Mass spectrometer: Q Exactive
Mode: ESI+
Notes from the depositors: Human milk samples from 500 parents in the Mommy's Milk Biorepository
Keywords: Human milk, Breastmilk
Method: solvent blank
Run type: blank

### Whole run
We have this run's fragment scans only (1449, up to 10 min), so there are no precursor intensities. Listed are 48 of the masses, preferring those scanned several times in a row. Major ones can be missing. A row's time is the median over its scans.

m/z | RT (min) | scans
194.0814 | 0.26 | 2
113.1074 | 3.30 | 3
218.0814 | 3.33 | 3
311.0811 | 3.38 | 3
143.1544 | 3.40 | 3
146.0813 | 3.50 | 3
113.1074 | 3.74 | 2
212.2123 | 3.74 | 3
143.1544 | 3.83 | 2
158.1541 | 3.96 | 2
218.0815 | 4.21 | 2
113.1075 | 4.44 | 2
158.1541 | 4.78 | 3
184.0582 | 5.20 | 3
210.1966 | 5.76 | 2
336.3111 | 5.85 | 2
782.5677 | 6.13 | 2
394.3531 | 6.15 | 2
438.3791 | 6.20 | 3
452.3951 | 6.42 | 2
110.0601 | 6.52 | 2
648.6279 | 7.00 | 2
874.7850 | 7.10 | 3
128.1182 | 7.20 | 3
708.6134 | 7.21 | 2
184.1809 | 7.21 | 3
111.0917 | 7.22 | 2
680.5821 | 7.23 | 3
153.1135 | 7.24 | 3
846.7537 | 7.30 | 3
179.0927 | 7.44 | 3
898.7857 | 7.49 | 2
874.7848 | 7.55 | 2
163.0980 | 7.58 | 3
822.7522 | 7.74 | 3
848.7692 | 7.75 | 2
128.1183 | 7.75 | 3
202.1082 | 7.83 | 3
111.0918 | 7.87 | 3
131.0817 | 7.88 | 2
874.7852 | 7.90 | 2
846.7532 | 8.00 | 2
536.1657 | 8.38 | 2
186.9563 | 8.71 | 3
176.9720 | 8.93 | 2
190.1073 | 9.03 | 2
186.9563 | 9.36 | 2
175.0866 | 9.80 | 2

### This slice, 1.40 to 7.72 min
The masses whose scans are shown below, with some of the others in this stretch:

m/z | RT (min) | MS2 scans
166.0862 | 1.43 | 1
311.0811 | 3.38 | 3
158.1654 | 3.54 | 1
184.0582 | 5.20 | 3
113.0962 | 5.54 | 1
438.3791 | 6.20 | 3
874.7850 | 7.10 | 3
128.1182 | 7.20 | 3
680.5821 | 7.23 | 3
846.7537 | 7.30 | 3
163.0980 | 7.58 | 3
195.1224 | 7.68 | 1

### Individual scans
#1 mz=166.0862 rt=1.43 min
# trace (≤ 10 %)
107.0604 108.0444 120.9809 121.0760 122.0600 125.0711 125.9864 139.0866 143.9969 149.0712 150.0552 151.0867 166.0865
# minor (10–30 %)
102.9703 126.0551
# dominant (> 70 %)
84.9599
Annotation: Ion formula probably C9H12NO2+. May be an in-source fragment. Some main peaks are unassigned, so the spectrum may be mixed.

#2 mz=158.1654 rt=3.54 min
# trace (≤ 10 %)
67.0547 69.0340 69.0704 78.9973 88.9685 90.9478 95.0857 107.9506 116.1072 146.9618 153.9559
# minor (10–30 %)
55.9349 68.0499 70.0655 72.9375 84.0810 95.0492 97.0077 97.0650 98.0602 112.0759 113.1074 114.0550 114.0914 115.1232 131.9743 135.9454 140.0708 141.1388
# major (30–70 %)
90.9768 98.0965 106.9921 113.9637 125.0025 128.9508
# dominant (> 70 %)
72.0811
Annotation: Ion C8H20N3+, likely [M+H]+ of C8H19N3; structure open. Some main peaks are unassigned, so the spectrum may be mixed.

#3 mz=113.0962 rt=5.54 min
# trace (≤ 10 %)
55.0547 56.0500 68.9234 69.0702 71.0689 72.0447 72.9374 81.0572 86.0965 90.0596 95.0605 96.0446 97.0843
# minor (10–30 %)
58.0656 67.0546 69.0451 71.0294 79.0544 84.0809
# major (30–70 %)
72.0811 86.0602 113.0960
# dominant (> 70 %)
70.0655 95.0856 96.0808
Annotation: Mass differences fit H2O to 95.0856, C2H6O to 67.0546. Small ions: 95.0856 C7H11+, 84.0809 C5H10N+, 72.0811 C4H10N+, 70.0655 C4H8N+, 69.0702 C5H9+, 69.0451 C3H5N2+, 67.0546 C5H7+, 58.0656 C3H8N+, 55.0547 C4H7+.

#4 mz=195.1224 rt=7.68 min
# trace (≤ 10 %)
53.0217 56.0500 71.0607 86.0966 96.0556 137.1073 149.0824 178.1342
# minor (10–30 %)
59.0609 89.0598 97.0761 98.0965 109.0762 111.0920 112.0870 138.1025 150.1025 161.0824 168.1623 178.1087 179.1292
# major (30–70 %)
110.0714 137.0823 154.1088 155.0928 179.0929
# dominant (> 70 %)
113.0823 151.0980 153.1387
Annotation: Ion formula probably C8H19O5+. May be an in-source fragment.

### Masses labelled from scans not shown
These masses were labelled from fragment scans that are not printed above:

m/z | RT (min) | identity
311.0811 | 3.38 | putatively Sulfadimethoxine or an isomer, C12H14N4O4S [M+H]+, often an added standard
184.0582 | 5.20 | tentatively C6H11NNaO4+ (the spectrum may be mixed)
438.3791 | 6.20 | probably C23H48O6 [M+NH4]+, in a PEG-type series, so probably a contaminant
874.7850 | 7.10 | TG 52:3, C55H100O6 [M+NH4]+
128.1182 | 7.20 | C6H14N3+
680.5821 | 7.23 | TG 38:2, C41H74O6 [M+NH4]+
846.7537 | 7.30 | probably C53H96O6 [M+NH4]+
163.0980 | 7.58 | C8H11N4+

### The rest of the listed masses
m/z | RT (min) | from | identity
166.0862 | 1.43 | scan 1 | tentatively C9H12NO2+ (the spectrum may be mixed)
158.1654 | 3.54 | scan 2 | probably C8H19N3 [M+H]+ (the spectrum may be mixed)
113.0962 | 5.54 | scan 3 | not assigned
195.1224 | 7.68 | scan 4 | tentatively C8H19O5+